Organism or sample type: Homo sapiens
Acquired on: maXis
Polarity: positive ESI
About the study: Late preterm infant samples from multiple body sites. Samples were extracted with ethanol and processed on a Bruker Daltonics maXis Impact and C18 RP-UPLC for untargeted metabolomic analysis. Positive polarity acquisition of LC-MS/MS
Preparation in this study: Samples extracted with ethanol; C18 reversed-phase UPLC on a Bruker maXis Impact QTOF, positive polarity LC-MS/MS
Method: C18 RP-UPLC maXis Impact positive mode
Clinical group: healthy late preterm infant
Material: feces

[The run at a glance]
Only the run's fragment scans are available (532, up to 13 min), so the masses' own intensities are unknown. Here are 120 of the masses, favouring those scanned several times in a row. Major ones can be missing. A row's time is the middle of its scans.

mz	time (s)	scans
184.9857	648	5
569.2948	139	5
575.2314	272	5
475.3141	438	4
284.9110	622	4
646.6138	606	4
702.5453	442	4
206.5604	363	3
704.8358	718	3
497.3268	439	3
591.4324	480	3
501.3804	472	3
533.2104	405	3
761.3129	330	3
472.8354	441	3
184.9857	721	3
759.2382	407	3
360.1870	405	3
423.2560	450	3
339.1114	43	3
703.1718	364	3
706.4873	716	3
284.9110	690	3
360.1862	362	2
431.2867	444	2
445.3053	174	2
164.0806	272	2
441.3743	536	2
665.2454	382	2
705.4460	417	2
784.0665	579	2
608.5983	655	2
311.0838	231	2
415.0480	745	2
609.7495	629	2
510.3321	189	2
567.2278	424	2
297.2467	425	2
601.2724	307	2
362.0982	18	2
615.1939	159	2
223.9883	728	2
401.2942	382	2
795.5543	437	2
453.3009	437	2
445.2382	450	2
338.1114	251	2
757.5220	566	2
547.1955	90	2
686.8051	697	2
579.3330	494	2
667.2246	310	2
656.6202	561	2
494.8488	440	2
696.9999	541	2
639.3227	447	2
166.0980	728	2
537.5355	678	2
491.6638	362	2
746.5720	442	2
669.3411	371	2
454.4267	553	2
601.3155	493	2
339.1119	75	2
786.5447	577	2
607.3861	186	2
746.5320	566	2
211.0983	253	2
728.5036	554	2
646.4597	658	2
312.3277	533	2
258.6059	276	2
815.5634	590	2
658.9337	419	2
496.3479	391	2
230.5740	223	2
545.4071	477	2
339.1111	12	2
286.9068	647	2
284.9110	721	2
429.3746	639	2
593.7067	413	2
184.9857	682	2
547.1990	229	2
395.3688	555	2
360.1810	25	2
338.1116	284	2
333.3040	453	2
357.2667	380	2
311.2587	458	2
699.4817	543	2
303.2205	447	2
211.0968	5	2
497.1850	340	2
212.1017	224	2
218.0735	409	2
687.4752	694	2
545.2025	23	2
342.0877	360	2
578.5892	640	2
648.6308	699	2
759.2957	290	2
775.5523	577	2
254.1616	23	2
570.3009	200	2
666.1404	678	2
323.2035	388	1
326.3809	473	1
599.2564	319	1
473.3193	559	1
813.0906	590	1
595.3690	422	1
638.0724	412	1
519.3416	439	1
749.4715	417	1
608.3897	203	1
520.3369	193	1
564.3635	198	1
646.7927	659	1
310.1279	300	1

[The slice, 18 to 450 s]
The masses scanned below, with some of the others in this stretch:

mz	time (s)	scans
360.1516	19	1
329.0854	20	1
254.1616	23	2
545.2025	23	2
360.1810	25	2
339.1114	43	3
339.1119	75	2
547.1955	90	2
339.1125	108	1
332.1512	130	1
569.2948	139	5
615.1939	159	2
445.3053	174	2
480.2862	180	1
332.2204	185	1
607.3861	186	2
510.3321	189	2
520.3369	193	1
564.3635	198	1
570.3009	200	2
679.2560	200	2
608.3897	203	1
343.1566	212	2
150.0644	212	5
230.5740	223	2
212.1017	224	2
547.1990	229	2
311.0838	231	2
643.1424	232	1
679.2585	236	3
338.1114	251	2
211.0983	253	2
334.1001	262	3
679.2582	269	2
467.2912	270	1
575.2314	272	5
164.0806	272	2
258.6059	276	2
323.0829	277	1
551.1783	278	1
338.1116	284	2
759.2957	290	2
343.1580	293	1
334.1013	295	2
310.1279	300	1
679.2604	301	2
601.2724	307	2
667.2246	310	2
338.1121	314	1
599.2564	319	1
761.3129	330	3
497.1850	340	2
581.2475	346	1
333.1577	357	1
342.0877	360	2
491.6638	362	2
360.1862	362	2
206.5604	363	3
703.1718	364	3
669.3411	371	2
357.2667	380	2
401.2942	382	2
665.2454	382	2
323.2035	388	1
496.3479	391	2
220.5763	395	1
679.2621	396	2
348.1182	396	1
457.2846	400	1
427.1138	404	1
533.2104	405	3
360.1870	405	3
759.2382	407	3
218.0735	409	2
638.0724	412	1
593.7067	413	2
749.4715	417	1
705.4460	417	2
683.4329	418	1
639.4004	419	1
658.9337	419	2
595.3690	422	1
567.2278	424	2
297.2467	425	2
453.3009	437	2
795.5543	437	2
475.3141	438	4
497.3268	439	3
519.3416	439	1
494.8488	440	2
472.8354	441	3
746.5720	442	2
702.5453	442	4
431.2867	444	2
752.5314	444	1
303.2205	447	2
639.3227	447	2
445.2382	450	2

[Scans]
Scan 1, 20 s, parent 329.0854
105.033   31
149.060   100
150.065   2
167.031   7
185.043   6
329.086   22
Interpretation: Tentative formulas, best first: C12H18NaO9+ 0.47.

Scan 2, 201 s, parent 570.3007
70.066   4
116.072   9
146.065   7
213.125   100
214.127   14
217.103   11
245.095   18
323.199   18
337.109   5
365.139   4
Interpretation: Likely formula C26H43N5O7S ([M+H]+, ion C26H44N5O7S+). A better scan would help confirm this. (p = 0.72).
Peak assignments:
  m/z 70.066 C4H8N+
  m/z 116.072 C5H10NO2+
  m/z 146.065 C6H12NOS+

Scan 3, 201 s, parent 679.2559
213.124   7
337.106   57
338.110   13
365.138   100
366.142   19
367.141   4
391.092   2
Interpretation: Ion formula probably C38H40NaO10+. Another ion of the same compound would help confirm this. (p = 0.68).
Peak assignments:
  m/z 213.124 C13H18NaO+

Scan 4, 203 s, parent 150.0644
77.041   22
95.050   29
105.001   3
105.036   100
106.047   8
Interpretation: Likely formula C7H7N3O ([M+H]+, ion C7H8N3O+). Much of the strong signal is not assigned to this ion.

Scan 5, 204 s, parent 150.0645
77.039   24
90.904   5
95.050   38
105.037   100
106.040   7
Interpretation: Ion formula probably C7H8N3O+. A better scan would help confirm this. Much of the strong signal is not assigned to this ion.

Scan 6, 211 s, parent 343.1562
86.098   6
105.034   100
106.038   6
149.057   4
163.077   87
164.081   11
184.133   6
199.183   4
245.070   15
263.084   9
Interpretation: Likely Di(propylene glycol) dibenzoate, CC(COCC(C)OC(=O)c1ccccc1)OC(=O)c1ccccc1 or a close isomer (C20H22O5, [M+H]+). A better scan would help confirm this. (p = 0.84).
Chance of each structure for C20H22O5 [M+H]+:
  0.43 Di(propylene glycol) dibenzoate, CC(COCC(C)OC(=O)c1ccccc1)OC(=O)c1ccccc1
  0.14 2-(2-benzoyloxypropoxy)propyl benzoate, CC(COC(=O)c1ccccc1)OCC(C)OC(=O)c1ccccc1
  0.07 3-(3-benzoyloxypropoxy)propyl benzoate, O=C(OCCCOCCCOC(=O)c1ccccc1)c1ccccc1
  0.04 2-(1-benzoyloxypropan-2-yloxy)propyl benzoate, CC(COC(=O)c1ccccc1)OC(C)COC(=O)c1ccccc1
  0.32 something else
Peak assignments:
  m/z 105.034 C7H5O+
  m/z 163.077 C10H11O2+

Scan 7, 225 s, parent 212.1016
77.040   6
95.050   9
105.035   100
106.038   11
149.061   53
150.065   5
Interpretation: Tentatively 2-(2-Hydroxyethoxy)ethyl benzoate, O=C(OCCOCCO)c1ccccc1 (C11H14O4, [M+H]+). (p = 0.61) Likely class: Benzene and substituted derivatives. What was isolated is the M+1 isotope of that ion.

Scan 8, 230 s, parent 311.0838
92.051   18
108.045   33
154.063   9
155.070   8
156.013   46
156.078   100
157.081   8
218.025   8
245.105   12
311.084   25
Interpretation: Tentatively Sulfadimethoxine, COc1cc(NS(=O)(=O)c2ccc(N)cc2)nc(OC)n1 (C12H14N4O4S, [M+H]+). (p = 0.65). Likely class: Benzene and substituted derivatives. A better scan would help confirm this.
Chance of each structure for C12H14N4O4S [M+H]+:
  0.65 Sulfadimethoxine, COc1cc(NS(=O)(=O)c2ccc(N)cc2)nc(OC)n1
  0.08 sulphamoprine, COc1cc(OC)nc(NS(=O)(=O)c2ccc(N)cc2)n1
  0.04 Sulfadoxine, COc1ncnc(NS(=O)(=O)c2ccc(N)cc2)c1OC
  0.23 something else
Peak assignments:
  m/z 92.051 C6H6N+
  m/z 108.045 C6H6NO+
  m/z 155.070 C8H11O3+
  m/z 156.013 C6H6NO2S+
  m/z 218.025 C6H8N3O4S+ (loss of C6H7N)
  m/z 245.105 C12H13N4O2+ (loss of H2O2S)
  m/z 311.084 C12H15N4O4S+ precursor

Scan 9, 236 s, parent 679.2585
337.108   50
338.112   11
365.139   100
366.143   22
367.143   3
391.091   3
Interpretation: Tentative formulas, best first: C33H43O15+ 0.46; C31H44NaO15+ 0.11.

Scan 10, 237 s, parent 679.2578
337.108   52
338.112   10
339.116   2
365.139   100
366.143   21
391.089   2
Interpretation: Tentative formulas, best first: C33H43O15+ 0.37.

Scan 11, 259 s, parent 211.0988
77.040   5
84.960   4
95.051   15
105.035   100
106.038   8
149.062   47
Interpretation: [M+H]+ of C11H14O4, probably 2-(2-Hydroxyethoxy)ethyl benzoate, O=C(OCCOCCO)c1ccccc1. (p = 0.74). Likely class: Benzene and substituted derivatives.
Chance of each structure for C11H14O4 [M+H]+:
  0.74 2-(2-Hydroxyethoxy)ethyl benzoate, O=C(OCCOCCO)c1ccccc1
  0.26 something else
Peak assignments:
  m/z 77.040 C6H5+ phenyl
  m/z 95.051 C6H7O+
  m/z 105.035 C7H5O+ benzoyl
  m/z 149.062 C9H9O2+ (loss of C2H6O2)

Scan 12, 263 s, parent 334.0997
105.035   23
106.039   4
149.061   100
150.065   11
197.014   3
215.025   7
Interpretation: No annotation.

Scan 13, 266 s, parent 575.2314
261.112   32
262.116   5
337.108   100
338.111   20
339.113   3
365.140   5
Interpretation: Ion formula probably C31H36NaO9+. (p = 0.60)

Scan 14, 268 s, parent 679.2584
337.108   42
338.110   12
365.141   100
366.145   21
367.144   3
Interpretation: Tentative formulas, best first: C33H43O15+ 0.41; C31H44NaO15+ 0.11.

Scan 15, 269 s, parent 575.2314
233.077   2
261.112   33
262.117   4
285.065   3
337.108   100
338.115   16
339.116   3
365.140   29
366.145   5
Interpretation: Ion formula probably C31H36NaO9+. A better scan would help confirm this. (p = 0.73)

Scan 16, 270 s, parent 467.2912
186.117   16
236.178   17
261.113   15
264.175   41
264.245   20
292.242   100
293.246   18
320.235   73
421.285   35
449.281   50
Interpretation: Ion formula probably C23H39N4O6+. (p = 0.56).
Peak assignments:
  m/z 236.178 C13H22N3O+
  m/z 261.113 C15H17O4+
  m/z 264.245 C16H30N3+
  m/z 292.242 C17H30N3O+
  m/z 320.235 C18H30N3O2+
  m/z 421.285 C22H37N4O4+ (loss of CH2O2)
  m/z 449.281 C23H37N4O5+ (loss of H2O)

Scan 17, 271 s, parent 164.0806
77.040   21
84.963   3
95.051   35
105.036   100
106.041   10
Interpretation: The ion is C10H11O2+. What was isolated is the M+1 isotope of that ion.

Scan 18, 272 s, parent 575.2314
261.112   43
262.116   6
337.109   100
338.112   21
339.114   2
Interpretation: Ion formula probably C31H36NaO9+. (p = 0.60)

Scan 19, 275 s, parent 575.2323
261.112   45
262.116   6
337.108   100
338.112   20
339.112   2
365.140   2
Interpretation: Ion formula probably C31H36NaO9+. (p = 0.60)

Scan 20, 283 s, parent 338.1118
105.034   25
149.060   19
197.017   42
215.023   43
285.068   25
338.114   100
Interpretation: Ion formula probably C18H18NaO5+. What was isolated is the M+1 isotope of that ion.

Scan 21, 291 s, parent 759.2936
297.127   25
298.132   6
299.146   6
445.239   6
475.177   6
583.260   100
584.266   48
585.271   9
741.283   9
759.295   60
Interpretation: Likely formula C39H42N4O12 ([M+H]+, ion C39H43N4O12+). (p = 0.71). Likely class: Tetrapyrroles and derivatives. A better scan would help confirm this.
Peak assignments:
  m/z 741.283 C39H41N4O11+ (loss of H2O)
  m/z 759.295 C39H43N4O12+ precursor

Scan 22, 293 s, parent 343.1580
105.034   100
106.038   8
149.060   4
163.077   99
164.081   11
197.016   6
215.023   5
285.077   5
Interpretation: Tentatively Di(propylene glycol) dibenzoate, CC(COCC(C)OC(=O)c1ccccc1)OC(=O)c1ccccc1 (C20H22O5, [M+H]+). (p = 0.60). Likely class: Benzene and substituted derivatives.
Chance of each structure for C20H22O5 [M+H]+:
  0.60 Di(propylene glycol) dibenzoate, CC(COCC(C)OC(=O)c1ccccc1)OC(=O)c1ccccc1
  0.11 2-(2-benzoyloxypropoxy)propyl benzoate, CC(COC(=O)c1ccccc1)OCC(C)OC(=O)c1ccccc1
  0.10 3-(3-benzoyloxypropoxy)propyl benzoate, O=C(OCCCOCCCOC(=O)c1ccccc1)c1ccccc1
  0.09 2-(1-benzoyloxypropan-2-yloxy)propyl benzoate, CC(COC(=O)c1ccccc1)OC(C)COC(=O)c1ccccc1
  0.10 something else
Peak assignments:
  m/z 105.034 C7H5O+
  m/z 149.060 C9H9O2+
  m/z 163.077 C10H11O2+
  m/z 285.077 C16H13O5+ (loss of C4H10)

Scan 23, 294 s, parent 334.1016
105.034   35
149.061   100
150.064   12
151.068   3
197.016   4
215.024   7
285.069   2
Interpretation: Tentative formulas, best first: C16H17FN3O2S+ 0.16.

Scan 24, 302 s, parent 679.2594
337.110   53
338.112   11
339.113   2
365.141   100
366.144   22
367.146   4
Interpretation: Tentative formulas, best first: C33H43O15+ 0.44.

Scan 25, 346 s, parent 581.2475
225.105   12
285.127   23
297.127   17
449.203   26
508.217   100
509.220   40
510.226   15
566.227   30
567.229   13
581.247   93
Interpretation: Likely formula C33H32N4O6 ([M+H]+, ion C33H33N4O6+). (p = 0.78). Likely class: Tetrapyrroles and derivatives.
Peak assignments:
  m/z 225.105 C14H13N2O+
  m/z 449.203 C28H25N4O2+
  m/z 508.217 C32H30NO5+ (loss of CH3N3O)
  m/z 581.247 C33H33N4O6+ precursor

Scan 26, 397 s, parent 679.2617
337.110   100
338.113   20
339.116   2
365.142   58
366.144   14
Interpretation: Tentative formulas, best first: C33H43O15+ 0.35.

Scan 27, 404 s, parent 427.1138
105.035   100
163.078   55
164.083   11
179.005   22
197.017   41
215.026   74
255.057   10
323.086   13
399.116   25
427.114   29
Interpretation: Tentative formulas, best first: C25H19N2O3S+ 0.09. Precursor loses CO to 399.116.

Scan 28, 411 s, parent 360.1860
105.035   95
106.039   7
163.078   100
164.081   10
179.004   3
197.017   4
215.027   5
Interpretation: Not annotated.

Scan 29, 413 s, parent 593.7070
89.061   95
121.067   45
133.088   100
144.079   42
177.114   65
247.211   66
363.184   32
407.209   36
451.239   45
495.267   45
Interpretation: Fragments with one fitting formula: 89.061 C4H9O2+.

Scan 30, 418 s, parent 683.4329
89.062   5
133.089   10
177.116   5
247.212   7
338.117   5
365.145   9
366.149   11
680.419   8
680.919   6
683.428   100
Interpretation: Ion formula probably C35H64NaO11+. A better scan would help confirm this.

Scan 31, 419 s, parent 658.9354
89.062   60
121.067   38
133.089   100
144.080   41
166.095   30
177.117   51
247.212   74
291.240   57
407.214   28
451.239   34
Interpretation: Fragments with one fitting formula: 89.062 C4H9O2+.

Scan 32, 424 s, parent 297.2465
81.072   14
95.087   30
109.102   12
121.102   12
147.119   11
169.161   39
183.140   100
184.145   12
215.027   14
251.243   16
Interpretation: Ion formula probably C18H33O3+. (p = 0.90).
Peak assignments:
  m/z 95.087 C7H11+
  m/z 109.102 C8H13+
  m/z 121.102 C9H13+
  m/z 183.140 C11H19O2+

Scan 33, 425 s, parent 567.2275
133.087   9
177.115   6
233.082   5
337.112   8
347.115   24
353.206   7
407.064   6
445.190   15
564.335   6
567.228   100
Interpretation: Ion formula probably C29H36NaO10+. A better scan would help confirm this. (p = 0.86).
Chance of each structure for C29H36O10 [M+Na]+:
  0.42 10-Deacetylbaccatin III, CC(=O)OC12COC1CC(O)C1(C)C(=O)C(O)C3=C(C)C(O)CC(O)(C(OC(=O)c4ccccc4)C21)C3(C)C
  0.04 C=C(C)C12OC3(C)OC1C1C(O)C(C)(O)C(O)C4(O)C(O)C(C)=CC4C1(O3)C(C)C2OC(=O)c1ccccc1
  0.54 something else
Peak assignments:
  m/z 133.087 C6H13O3+
  m/z 233.082 C13H13O4+
  m/z 353.206 C21H30NaO3+
  m/z 445.190 C24H29O8+

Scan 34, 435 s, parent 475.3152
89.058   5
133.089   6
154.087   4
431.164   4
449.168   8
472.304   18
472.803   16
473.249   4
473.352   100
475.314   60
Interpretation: Ion formula probably C27H43N2O5+. The call may need more than this one scan. Much of the strong signal is not assigned to this ion.

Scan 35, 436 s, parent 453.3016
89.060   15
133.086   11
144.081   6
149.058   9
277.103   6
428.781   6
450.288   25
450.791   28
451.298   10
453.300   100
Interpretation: Ion formula probably C27H42NaO4+. Another ion of the same compound would help confirm this.

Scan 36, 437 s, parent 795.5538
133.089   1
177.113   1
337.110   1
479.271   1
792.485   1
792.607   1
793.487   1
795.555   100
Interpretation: Ion formula probably C39H80NaO14+. Another ion of the same compound would help confirm this.

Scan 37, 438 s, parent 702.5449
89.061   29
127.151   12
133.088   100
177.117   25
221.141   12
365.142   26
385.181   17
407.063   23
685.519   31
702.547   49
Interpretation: Ion formula probably C35H76NO12+. (p = 0.63).
Peak assignments:
  m/z 89.061 C4H9O2+
  m/z 133.088 C6H13O3+
  m/z 685.519 C35H73O12+ (loss of NH3)

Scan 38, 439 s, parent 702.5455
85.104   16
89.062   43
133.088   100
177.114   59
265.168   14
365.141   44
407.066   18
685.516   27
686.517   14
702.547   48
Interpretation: Ion formula probably C35H76NO12+. A better scan would help confirm this. (p = 0.55).
Chance of each structure for C35H72O12 [M+NH4]+:
  0.15 CCCCCCCCCCCCCOCCOCCOCCOCCOCCOCCOCCOCCOCCOCCOCCO
  0.03 CC(C)CCCCCCCCCCOCCOCCOCCOCCOCCOCCOCCOCCOCCOCCOCCO
  0.82 something else
Peak assignments:
  m/z 89.062 C4H9O2+
  m/z 133.088 C6H13O3+
  m/z 177.114 C8H17O4+
  m/z 685.516 C35H73O12+ (loss of NH3)

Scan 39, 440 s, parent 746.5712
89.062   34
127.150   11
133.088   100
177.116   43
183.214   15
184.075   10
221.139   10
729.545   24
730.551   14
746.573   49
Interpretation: Ion formula probably C37H80NO13+. A better scan would help confirm this. (p = 0.81).
Peak assignments:
  m/z 89.062 C4H9O2+
  m/z 133.088 C6H13O3+
  m/z 184.075 C12H10NO+
  m/z 221.139 C10H21O5+
  m/z 729.545 C37H77O13+ (loss of NH3)

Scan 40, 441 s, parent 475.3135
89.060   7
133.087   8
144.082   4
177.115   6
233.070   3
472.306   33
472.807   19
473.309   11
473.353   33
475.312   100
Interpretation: Ion formula probably C27H43N2O5+. The call may need more than this one scan.

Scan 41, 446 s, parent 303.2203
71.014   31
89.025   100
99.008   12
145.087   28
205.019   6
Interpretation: Ion formula probably C16H31O5+. A better scan would help confirm this. Much of the strong signal is not assigned to this ion.

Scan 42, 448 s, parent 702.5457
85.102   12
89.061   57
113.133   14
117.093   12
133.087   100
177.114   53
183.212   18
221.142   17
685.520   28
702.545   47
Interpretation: [M+NH4]+ of C35H72O12; a weak lead is CCCCCCCCCCCCCOCCOCCOCCOCCOCCOCCOCCOCCOCCOCCOCCO or something close to it. (p = 0.51). Likely class: Organooxygen compounds.
Chance of each structure for C35H72O12 [M+NH4]+:
  0.41 CCCCCCCCCCCCCOCCOCCOCCOCCOCCOCCOCCOCCOCCOCCOCCO
  0.07 CC(C)CCCCCCCCCCOCCOCCOCCOCCOCCOCCOCCOCCOCCOCCOCCO
  0.52 something else
Peak assignments:
  m/z 85.102 C6H13+
  m/z 89.061 C4H9O2+
  m/z 113.133 C8H17+
  m/z 117.093 C6H13O2+
  m/z 133.087 C6H13O3+
  m/z 177.114 C8H17O4+
  m/z 183.212 C13H27+
  m/z 702.545 C35H76NO12+ precursor

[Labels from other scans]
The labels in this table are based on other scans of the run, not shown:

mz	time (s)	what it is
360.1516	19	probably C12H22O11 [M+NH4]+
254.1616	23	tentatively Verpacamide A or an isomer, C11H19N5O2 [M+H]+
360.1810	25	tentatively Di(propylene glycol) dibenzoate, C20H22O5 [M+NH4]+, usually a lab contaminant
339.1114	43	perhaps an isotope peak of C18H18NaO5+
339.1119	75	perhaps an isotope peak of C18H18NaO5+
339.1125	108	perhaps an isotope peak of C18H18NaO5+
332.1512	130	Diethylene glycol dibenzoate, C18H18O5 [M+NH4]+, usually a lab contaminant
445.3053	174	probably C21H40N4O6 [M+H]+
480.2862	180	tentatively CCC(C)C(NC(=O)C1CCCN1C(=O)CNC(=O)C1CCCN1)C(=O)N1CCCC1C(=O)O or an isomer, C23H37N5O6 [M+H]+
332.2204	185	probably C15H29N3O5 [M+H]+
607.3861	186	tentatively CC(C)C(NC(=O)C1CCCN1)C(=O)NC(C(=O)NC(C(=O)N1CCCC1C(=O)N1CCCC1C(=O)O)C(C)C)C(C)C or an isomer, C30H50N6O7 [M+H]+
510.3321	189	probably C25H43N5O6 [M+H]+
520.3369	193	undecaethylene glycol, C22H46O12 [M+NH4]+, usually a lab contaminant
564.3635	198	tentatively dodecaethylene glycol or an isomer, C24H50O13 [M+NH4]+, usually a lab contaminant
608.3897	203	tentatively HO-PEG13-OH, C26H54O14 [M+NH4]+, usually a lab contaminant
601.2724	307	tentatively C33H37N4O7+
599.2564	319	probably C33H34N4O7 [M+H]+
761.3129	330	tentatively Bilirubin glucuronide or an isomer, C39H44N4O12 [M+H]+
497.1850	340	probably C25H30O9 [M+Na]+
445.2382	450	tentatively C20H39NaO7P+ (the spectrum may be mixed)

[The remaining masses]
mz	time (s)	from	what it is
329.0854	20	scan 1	unlabelled
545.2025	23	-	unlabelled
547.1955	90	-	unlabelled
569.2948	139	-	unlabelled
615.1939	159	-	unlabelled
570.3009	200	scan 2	probably C26H43N5O7S [M+H]+
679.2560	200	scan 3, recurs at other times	tentatively C38H40NaO10+ (perhaps background, or a peak's tail)
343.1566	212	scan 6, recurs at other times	likely Di(propylene glycol) dibenzoate or an isomer, C20H22O5 [M+H]+, usually a lab contaminant (perhaps background, or a peak's tail)
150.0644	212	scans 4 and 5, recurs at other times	probably C7H7N3O [M+H]+ (the spectrum may be mixed) (perhaps background, or a peak's tail)
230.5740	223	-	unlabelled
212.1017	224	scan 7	perhaps an isotope peak of C11H15O4+
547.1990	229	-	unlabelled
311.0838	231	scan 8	tentatively Sulfadimethoxine, C12H14N4O4S [M+H]+, often an added standard
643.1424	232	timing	probably [2M+Na]+ of the molecule that gives 311.0838 (tentatively Sulfadimethoxine), often an added standard
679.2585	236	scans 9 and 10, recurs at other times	unlabelled (perhaps background, or a peak's tail)
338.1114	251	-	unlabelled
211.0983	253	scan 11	likely 2-(2-Hydroxyethoxy)ethyl benzoate, C11H14O4 [M+H]+, usually a lab contaminant
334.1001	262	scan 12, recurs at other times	unlabelled (perhaps background, or a peak's tail)
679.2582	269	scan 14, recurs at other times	unlabelled (perhaps background, or a peak's tail)
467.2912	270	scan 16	tentatively C23H39N4O6+
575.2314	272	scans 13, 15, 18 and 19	tentatively C31H36NaO9+
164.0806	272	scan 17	perhaps an isotope peak of C10H11O2+
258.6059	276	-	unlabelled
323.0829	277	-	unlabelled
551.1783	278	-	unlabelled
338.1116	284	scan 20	perhaps an isotope peak of C18H18NaO5+
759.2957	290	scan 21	probably C39H42N4O12 [M+H]+
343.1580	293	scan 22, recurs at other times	tentatively Di(propylene glycol) dibenzoate, C20H22O5 [M+H]+, usually a lab contaminant (perhaps background, or a peak's tail)
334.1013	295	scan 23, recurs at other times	unlabelled (perhaps background, or a peak's tail)
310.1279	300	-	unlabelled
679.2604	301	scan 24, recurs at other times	unlabelled (perhaps background, or a peak's tail)
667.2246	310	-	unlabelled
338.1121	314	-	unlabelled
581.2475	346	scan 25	probably C33H32N4O6 [M+H]+
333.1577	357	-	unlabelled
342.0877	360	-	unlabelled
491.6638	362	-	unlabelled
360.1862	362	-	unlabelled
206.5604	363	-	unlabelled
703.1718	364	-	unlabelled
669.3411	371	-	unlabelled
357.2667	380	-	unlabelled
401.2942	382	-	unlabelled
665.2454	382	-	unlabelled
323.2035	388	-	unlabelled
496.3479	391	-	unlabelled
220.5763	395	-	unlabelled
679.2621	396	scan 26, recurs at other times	unlabelled (perhaps background, or a peak's tail)
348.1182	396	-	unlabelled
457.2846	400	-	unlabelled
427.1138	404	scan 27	unlabelled
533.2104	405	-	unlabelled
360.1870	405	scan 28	unlabelled
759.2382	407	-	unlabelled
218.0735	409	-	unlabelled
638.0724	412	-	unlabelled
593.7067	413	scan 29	unlabelled
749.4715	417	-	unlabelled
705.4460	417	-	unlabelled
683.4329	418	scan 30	tentatively C35H64NaO11+
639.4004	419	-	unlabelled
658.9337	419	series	probably an ethoxylated polymer, in a series 44.026 Da apart in neutral mass
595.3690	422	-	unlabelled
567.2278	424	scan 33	tentatively C29H36NaO10+
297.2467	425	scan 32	tentatively C18H33O3+
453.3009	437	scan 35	tentatively C27H42NaO4+, in a PEG-type series, so probably a contaminant
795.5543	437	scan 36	tentatively C39H80NaO14+
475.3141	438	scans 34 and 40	tentatively C27H43N2O5+ (the spectrum may be mixed)
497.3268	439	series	probably an ethoxylated polymer, in a series 44.026 Da apart in neutral mass
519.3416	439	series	probably an ethoxylated polymer, in a series 44.026 Da apart in neutral mass
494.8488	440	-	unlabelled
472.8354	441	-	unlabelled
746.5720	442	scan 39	tentatively C37H80NO13+
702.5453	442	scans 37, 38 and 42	tentatively CCCCCCCCCCCCCOCCOCCOCCOCCOCCOCCOCCOCCOCCOCCOCCO or an isomer, C35H72O12 [M+NH4]+, usually a lab contaminant
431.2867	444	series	probably an ethoxylated polymer, in a series 44.026 Da apart in neutral mass
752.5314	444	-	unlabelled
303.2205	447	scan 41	tentatively C16H31O5+ (the spectrum may be mixed)
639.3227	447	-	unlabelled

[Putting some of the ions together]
- At 231 s, 2 masses probably come from one molecule, tentatively Sulfadimethoxine (C12H14N4O4S), often an added standard: 311.0838 [M+H]+ and 643.1424 [2M+Na]+.